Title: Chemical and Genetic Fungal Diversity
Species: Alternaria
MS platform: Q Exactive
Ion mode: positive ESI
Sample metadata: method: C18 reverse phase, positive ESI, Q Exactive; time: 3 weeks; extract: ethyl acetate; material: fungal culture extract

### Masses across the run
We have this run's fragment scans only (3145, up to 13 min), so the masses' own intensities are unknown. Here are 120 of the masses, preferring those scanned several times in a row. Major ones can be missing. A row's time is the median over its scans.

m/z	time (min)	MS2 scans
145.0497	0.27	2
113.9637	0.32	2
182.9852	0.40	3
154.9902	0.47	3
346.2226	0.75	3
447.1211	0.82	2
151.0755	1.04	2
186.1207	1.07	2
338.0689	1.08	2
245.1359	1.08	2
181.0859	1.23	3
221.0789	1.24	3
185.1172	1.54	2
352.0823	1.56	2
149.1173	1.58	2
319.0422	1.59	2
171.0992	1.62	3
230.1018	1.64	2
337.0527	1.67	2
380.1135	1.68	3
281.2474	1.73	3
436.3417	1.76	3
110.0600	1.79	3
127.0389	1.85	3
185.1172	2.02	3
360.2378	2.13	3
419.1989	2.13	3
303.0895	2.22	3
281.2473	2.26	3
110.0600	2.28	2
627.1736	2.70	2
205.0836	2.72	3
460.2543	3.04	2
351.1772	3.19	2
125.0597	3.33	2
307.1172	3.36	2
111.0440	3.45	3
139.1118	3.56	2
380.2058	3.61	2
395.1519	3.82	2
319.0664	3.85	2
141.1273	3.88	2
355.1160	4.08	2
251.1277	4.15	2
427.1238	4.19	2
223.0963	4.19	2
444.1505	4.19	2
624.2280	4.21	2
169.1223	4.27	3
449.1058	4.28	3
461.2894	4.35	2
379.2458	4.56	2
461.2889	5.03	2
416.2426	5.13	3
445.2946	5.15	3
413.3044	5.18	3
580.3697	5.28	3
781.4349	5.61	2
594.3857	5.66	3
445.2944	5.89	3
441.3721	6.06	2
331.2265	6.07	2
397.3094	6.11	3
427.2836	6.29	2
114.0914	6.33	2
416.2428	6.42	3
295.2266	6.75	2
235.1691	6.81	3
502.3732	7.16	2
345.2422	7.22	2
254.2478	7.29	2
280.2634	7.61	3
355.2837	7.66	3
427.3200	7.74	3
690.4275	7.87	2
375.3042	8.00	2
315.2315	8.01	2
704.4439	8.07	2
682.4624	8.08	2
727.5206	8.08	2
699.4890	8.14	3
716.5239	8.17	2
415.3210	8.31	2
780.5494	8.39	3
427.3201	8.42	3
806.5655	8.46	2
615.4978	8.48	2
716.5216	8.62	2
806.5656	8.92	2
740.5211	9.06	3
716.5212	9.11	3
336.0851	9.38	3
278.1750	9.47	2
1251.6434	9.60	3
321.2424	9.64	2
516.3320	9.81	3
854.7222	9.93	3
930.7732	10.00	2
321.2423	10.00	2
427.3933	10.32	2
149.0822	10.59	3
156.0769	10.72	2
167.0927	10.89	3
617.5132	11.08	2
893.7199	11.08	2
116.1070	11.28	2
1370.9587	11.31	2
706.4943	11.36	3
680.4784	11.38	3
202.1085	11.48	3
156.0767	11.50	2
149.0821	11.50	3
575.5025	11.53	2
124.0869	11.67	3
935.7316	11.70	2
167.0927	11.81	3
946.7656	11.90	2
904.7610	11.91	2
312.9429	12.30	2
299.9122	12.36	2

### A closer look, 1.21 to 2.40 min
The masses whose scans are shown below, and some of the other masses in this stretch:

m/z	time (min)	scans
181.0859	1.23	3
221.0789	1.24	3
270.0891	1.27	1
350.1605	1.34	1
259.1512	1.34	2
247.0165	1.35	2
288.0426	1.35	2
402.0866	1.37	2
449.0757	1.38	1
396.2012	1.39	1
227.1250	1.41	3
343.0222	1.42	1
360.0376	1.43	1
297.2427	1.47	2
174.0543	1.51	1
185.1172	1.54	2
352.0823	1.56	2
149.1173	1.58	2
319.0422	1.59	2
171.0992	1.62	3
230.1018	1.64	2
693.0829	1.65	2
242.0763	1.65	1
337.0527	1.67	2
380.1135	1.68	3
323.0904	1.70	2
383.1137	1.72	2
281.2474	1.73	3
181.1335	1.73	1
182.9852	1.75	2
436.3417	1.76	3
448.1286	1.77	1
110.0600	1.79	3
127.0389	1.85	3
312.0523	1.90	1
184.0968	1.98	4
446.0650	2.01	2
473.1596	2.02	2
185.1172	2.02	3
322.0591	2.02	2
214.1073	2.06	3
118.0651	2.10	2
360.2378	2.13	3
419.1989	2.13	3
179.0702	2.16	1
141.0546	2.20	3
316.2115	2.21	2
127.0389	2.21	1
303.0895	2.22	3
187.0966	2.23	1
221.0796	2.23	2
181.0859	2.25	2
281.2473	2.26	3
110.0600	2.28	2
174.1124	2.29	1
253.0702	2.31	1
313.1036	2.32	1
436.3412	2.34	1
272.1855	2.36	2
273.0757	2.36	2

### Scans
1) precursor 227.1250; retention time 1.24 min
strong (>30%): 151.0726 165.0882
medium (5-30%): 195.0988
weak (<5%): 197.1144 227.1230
Precursor loses CH4O to 195.0988.

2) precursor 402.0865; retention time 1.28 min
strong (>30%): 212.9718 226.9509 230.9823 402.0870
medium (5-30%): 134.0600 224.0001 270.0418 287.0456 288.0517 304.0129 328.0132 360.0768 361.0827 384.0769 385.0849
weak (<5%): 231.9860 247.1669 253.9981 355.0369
Probably not a sample metabolite as such: iron adduct ion, FeC18H22N2O5+.

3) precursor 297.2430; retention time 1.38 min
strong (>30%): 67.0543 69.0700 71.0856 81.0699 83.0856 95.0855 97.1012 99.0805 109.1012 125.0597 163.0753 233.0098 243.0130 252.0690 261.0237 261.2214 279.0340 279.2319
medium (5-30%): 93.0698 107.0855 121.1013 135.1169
C18H33O3+; most likely C18H32O3 as [M+H]+. No structure assigned.
Annotated peaks: 67.0543: C5H7+; 69.0700: C5H9+; 71.0856: C5H11+; 81.0699: C6H9+; 83.0856: C6H11+; 93.0698: C7H9+; 95.0855: C7H11+; 97.1012: C7H13+; 99.0805: C6H11O+ loss of C12H22O2; 107.0855: C8H11+ loss of C10H22O3; 109.1012: C8H13+ loss of C10H20O3; 121.1013: C9H13+ loss of C9H20O3; 125.0597: C7H9O2+ loss of C11H24O; 135.1169: C10H15+ loss of C8H18O3; 261.2214: C18H29O+ loss of 2 H2O; 279.2319: C18H31O2+ loss of H2O

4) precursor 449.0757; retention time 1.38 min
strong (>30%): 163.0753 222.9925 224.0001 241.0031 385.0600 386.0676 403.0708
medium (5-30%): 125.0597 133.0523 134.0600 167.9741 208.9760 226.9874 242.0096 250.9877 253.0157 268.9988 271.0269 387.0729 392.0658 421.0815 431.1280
Precursor loses CO to 421.0815, CH2O2 to 403.0708, CH2O2 + H2O to 385.0600. Fragments with one fitting formula: 125.0597 C7H9O2+. Formula candidates: C18H17N4O8S+ 0.44.

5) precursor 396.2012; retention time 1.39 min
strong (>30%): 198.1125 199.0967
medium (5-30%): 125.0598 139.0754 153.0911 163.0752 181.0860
Formula candidates: C20H30NO7+ 0.88. If right, neutral C20H26O7, [M+NH4]+. Assuming C20H30NO7+: assigned ions: 199.0967 C10H15O4+, 198.1125 C10H16NO3+, 181.0860 C10H13O3+, 163.0752 C10H11O2+, 153.0911 C9H13O2+, 139.0754 C8H11O2+, 125.0598 C7H9O2+.

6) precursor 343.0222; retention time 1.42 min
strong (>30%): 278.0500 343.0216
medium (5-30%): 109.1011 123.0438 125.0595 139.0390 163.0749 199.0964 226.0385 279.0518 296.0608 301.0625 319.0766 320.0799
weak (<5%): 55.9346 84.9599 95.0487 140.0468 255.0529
Fragments with one fitting formula: 139.0390 C7H7O3+, 125.0595 C7H9O2+, 123.0438 C7H7O2+, 109.1011 C8H13+.

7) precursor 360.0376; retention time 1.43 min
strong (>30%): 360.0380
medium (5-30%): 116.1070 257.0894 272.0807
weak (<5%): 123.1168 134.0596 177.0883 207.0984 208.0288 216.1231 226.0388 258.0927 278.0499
Fragments with one fitting formula: 123.1168 C9H15+, 116.1070 C6H14NO+. Formula candidates: C12H17ClNNaO6P+ 0.13.

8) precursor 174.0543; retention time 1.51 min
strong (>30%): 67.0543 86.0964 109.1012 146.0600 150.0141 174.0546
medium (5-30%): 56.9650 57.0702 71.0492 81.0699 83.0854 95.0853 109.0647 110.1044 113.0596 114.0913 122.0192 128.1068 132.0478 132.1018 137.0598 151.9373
Tentative composition C10H8NO2+. A better scan would help confirm this. Much of the strong signal is not assigned to this ion.

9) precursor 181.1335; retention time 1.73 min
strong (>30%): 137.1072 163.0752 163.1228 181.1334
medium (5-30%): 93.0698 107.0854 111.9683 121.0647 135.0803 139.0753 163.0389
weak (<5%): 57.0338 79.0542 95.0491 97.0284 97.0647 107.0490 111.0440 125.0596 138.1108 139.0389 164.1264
C10H17N2O+; most likely C10H16N2O as [M+H]+. No structure assigned.
Annotated peaks: 57.0338: C3H5O+ loss of C7H12N2; 79.0542: C6H7+ loss of C4H10N2O; 93.0698: C7H9+ loss of C3H8N2O; 95.0491: C6H7O+ loss of C4H10N2; 97.0647: C6H9O+ loss of C4H8N2; 107.0490: C7H7O+ loss of C3H10N2; 107.0854: C8H11+ loss of C2H6N2O; 121.0647: C8H9O+ loss of C2H8N2; 135.0803: C9H11O+ loss of CH6N2; 137.1072: C8H13N2+ loss of C2H4O; 163.1228: C10H15N2+ loss of H2O; 181.1334: C10H17N2O+ (precursor)

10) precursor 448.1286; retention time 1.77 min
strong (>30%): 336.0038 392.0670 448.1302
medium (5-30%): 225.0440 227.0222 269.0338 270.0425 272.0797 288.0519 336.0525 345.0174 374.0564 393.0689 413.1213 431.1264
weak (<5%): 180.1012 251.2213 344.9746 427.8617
Precursor loses C4H8 to 392.0670. Formula candidates: C18H28NO8P2+ 0.33.

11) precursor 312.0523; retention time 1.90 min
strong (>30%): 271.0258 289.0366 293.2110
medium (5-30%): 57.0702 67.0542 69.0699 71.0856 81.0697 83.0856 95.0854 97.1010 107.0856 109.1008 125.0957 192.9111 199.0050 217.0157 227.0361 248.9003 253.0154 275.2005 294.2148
Fragments with one fitting formula: 109.1008 C8H13+, 107.0856 C8H11+, 97.1010 C7H13+, 95.0854 C7H11+, 83.0856 C6H11+, 81.0697 C6H9+, 71.0856 C5H11+, 69.0699 C5H9+, 67.0542 C5H7+, 57.0702 C4H9+.

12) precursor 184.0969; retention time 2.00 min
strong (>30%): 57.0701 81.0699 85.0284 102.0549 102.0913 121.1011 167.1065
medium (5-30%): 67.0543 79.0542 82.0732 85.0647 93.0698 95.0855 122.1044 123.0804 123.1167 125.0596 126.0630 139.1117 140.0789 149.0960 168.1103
Composition C9H14NO3+; not identified further.
Annotated peaks: 57.0701: C4H9+ loss of C5H5NO3; 67.0543: C5H7+ loss of C4H7NO3; 79.0542: C6H7+ loss of C3H7NO3; 81.0699: C6H9+ loss of C3H5NO3; 85.0284: C4H5O2+ loss of C5H9NO; 85.0647: C5H9O+ loss of C4H5NO2; 93.0698: C7H9+ loss of C2H5NO3; 95.0855: C7H11+ loss of C2H3NO3; 102.0549: C4H8NO2+ loss of C5H6O; 102.0913: C5H12NO+ loss of C4H2O2; 123.0804: C8H11O+ loss of CH3NO2; 125.0596: C7H9O2+ loss of C2H5NO

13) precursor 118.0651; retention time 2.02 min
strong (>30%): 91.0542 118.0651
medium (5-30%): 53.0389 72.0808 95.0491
Composition C8H8N+; not identified further.
Annotated peaks: 53.0389: C4H5+ loss of C4H3N; 91.0542: C7H7+ loss of HCN; 118.0651: C8H8N+ (precursor)

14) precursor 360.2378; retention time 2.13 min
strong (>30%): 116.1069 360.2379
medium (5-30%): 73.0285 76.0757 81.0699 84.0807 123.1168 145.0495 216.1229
C18H34NO6+; most likely C18H33NO6 as [M+H]+. No structure assigned.
Annotated peaks: 73.0285: C3H5O2+; 76.0757: C3H10NO+; 81.0699: C6H9+; 84.0807: C5H10N+; 116.1069: C6H14NO+; 123.1168: C9H15+; 145.0495: C6H9O4+; 216.1229: C10H18NO4+ loss of C8H16O2; 360.2379: C18H34NO6+ (precursor)

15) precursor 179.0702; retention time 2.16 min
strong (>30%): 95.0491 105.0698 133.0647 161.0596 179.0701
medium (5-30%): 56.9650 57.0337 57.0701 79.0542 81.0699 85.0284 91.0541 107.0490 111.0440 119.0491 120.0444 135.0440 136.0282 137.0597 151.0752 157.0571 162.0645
C10H11O3+; most likely C10H10O3 as [M+H]+. No structure assigned.
Annotated peaks: 57.0337: C3H5O+ loss of C7H6O2; 79.0542: C6H7+ loss of C4H4O3; 81.0699: C6H9+ loss of C4H2O3; 85.0284: C4H5O2+ loss of C6H6O; 91.0541: C7H7+ loss of C3H4O3; 95.0491: C6H7O+ loss of C4H4O2; 105.0698: C8H9+ loss of C2H2O3; 107.0490: C7H7O+ loss of C3H4O2; 111.0440: C6H7O2+ loss of C4H4O; 119.0491: C8H7O+ loss of C2H4O2; 133.0647: C9H9O+ loss of CH2O2; 135.0440: C8H7O2+ loss of C2H4O; 137.0597: C8H9O2+ loss of C2H2O; 151.0752: C9H11O2+ loss of CO; 161.0596: C10H9O2+ loss of H2O; 179.0701: C10H11O3+ (precursor)

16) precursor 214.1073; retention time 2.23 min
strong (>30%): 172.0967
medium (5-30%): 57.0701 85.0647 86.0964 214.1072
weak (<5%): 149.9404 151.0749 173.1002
Composition C10H16NO4+; not identified further.
Annotated peaks: 57.0701: C4H9+ loss of C6H7NO4; 85.0647: C5H9O+ loss of C5H7NO3; 86.0964: C5H12N+ loss of C5H4O4; 151.0749: C9H11O2+ loss of CH5NO2; 172.0967: C8H14NO3+ loss of C2H2O; 214.1072: C10H16NO4+ (precursor)

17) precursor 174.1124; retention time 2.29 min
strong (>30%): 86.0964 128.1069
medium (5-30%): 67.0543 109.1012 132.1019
C8H15NO3, [M+H]+: N-acetyl-l-leucine or an isomer (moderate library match). C(CC(C)C)(NC(C)=O)C(=O)O Ambiguous: N-Acetyl-D-allo-isoleucine (CCC(C)C(N=C(C)O)C(=O)O) fits too. Belongs to Organic acids and derivatives > Carboxylic acids and derivatives.
Annotated peaks: 86.0964: C5H12N+ loss of C3H4O3; 128.1069: C7H14NO+ loss of CH2O2; 132.1019: C6H14NO2+ loss of C2H2O

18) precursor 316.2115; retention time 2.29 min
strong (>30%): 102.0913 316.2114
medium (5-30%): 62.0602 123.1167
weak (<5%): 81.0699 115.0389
C16H30NO5+; most likely C16H29NO5 as [M+H]+. No structure assigned. Class: Fatty Acyls.
Ranked candidates for C16H29NO5 [M+H]+: 0.11 COC(=O)CCC(=O)OCCN1C(C)(C)CC(O)CC1(C)C; 0.03 CC1(C)CC(OC(=O)CCCC(=O)O)CC(C)(C)N1CCO (in silico); 0.03 COC(=O)CCC(=O)OC1CC(C)(C)N(CCO)C(C)(C)C1 (in silico); 0.83 not listed
Annotated peaks: 62.0602: C2H8NO+; 81.0699: C6H9+; 102.0913: C5H12NO+; 115.0389: C5H7O3+; 123.1167: C9H15+ loss of C7H15NO5; 316.2114: C16H30NO5+ (precursor)

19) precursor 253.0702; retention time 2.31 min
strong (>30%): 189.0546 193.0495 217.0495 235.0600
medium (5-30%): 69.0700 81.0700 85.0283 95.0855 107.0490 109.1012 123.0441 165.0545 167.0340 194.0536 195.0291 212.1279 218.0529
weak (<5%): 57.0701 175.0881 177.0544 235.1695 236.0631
C12H13O6+; most likely C12H12O6 as [M+H]+. No structure assigned.
Ranked candidates for C12H12O6 [M+H]+: 0.12 CC1(O)CC(=O)c2c(CC(=O)O)cc(O)cc2O1 (in silico); 0.88 not listed
Annotated peaks: 57.0701: C4H9+ loss of C8H4O6; 69.0700: C5H9+ loss of C7H4O6; 81.0700: C6H9+ loss of C6H4O6; 85.0283: C4H5O2+ loss of C8H8O4; 107.0490: C7H7O+ loss of C5H6O5; 123.0441: C7H7O2+ loss of C5H6O4; 165.0545: C9H9O3+ loss of C3H4O3; 167.0340: C8H7O4+ loss of C4H6O2; 177.0544: C10H9O3+ loss of C2H4O3; 189.0546: C11H9O3+ loss of CH2O2 + H2O; 193.0495: C10H9O4+ loss of C2H4O2; 195.0291: C9H7O5+ loss of C3H6O; 217.0495: C12H9O4+ loss of 2 H2O; 235.0600: C12H11O5+ loss of H2O

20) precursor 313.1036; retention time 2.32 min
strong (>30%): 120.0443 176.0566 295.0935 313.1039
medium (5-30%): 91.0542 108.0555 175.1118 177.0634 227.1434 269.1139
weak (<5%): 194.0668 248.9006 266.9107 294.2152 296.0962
C14H12N6O3, [M+H]+: Pteroic acid or an isomer (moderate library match). Nc1nc(=O)c2nc(CNc3ccc(C(=O)O)cc3)cnc2[nH]1. Compound class: Organoheterocyclic compounds / Pteridines and derivatives.
Annotated peaks: 108.0555: C5H6N3+; 120.0443: C7H6NO+ loss of C7H7N5O2; 176.0566: C7H6N5O+ loss of C7H7NO2; 194.0668: C7H8N5O2+ loss of C7H5NO; 269.1139: C13H13N6O+ loss of CO2; 295.0935: C14H11N6O2+ loss of H2O; 313.1039: C14H13N6O3+ (precursor)

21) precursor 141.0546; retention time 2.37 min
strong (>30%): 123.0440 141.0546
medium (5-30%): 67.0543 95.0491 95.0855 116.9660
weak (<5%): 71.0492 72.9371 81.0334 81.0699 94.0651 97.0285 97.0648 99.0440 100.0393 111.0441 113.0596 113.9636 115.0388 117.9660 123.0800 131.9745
C7H9O3+; most likely C7H8O3 as [M+H]+. No structure assigned.
Annotated peaks: 67.0543: C5H7+ loss of C2H2O3; 71.0492: C4H7O+ loss of C3H2O2; 81.0334: C5H5O+ loss of C2H4O2; 95.0491: C6H7O+ loss of CH2O2; 97.0285: C5H5O2+ loss of C2H4O; 97.0648: C6H9O+ loss of CO2; 99.0440: C5H7O2+ loss of C2H2O; 111.0441: C6H7O2+ loss of CH2O; 113.0596: C6H9O2+ loss of CO; 115.0388: C5H7O3+ loss of C2H2; 123.0440: C7H7O2+ loss of H2O; 141.0546: C7H9O3+ (precursor)

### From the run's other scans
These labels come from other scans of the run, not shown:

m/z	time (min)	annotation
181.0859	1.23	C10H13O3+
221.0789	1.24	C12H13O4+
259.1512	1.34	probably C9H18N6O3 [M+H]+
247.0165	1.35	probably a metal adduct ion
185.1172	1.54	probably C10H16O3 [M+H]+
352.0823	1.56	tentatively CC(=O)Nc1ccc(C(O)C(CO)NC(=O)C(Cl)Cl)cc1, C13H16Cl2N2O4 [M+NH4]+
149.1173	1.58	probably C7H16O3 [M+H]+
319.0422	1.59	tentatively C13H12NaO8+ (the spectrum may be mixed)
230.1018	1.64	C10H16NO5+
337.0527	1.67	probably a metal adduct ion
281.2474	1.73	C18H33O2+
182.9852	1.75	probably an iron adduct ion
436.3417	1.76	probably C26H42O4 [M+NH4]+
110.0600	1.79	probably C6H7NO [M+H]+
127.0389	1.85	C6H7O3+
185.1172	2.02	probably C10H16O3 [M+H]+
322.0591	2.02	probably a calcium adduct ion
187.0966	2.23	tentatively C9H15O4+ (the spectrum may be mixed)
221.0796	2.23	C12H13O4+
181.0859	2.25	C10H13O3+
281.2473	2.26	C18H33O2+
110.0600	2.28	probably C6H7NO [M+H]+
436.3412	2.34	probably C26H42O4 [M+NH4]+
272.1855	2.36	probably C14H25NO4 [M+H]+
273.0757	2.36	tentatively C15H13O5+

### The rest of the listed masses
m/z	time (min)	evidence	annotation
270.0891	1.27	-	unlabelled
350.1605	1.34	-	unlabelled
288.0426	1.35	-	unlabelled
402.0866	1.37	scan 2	probably an iron adduct ion
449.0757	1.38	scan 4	unlabelled
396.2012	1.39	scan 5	unlabelled
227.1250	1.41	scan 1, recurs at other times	unlabelled (perhaps background, or a peak's tail)
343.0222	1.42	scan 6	unlabelled
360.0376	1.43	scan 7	unlabelled
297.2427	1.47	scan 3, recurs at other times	probably C18H32O3 [M+H]+ (perhaps background, or a peak's tail)
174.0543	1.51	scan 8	tentatively C10H8NO2+ (the spectrum may be mixed)
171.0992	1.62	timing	probably [M+Na]+ of the molecule that gives 149.1173 (C7H16O3)
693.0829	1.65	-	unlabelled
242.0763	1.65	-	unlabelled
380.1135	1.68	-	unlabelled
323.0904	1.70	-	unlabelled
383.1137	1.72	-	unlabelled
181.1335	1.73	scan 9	probably C10H16N2O [M+H]+
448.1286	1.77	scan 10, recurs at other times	unlabelled (perhaps background, or a peak's tail)
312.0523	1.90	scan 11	unlabelled
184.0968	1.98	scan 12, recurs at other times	C9H14NO3+ (perhaps background, or a peak's tail)
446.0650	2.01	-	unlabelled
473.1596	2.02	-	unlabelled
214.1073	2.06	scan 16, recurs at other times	C10H16NO4+ (perhaps background, or a peak's tail)
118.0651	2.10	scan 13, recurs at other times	C8H8N+ (perhaps background, or a peak's tail)
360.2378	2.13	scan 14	probably C18H33NO6 [M+H]+
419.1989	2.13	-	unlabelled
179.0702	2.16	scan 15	probably C10H10O3 [M+H]+
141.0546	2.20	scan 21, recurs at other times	probably C7H8O3 [M+H]+ (perhaps background, or a peak's tail)
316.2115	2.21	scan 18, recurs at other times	probably C16H29NO5 [M+H]+ (perhaps background, or a peak's tail)
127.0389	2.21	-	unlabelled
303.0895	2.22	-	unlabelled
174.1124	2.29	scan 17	tentatively N-acetyl-l-leucine or an isomer, C8H15NO3 [M+H]+
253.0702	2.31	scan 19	probably C12H12O6 [M+H]+
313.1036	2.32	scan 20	tentatively Pteroic acid or an isomer, C14H12N6O3 [M+H]+

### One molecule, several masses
- At 1.58 min, 2 masses probably come from one molecule, C7H16O3: 149.1173 [M+H]+ and 171.0992 [M+Na]+.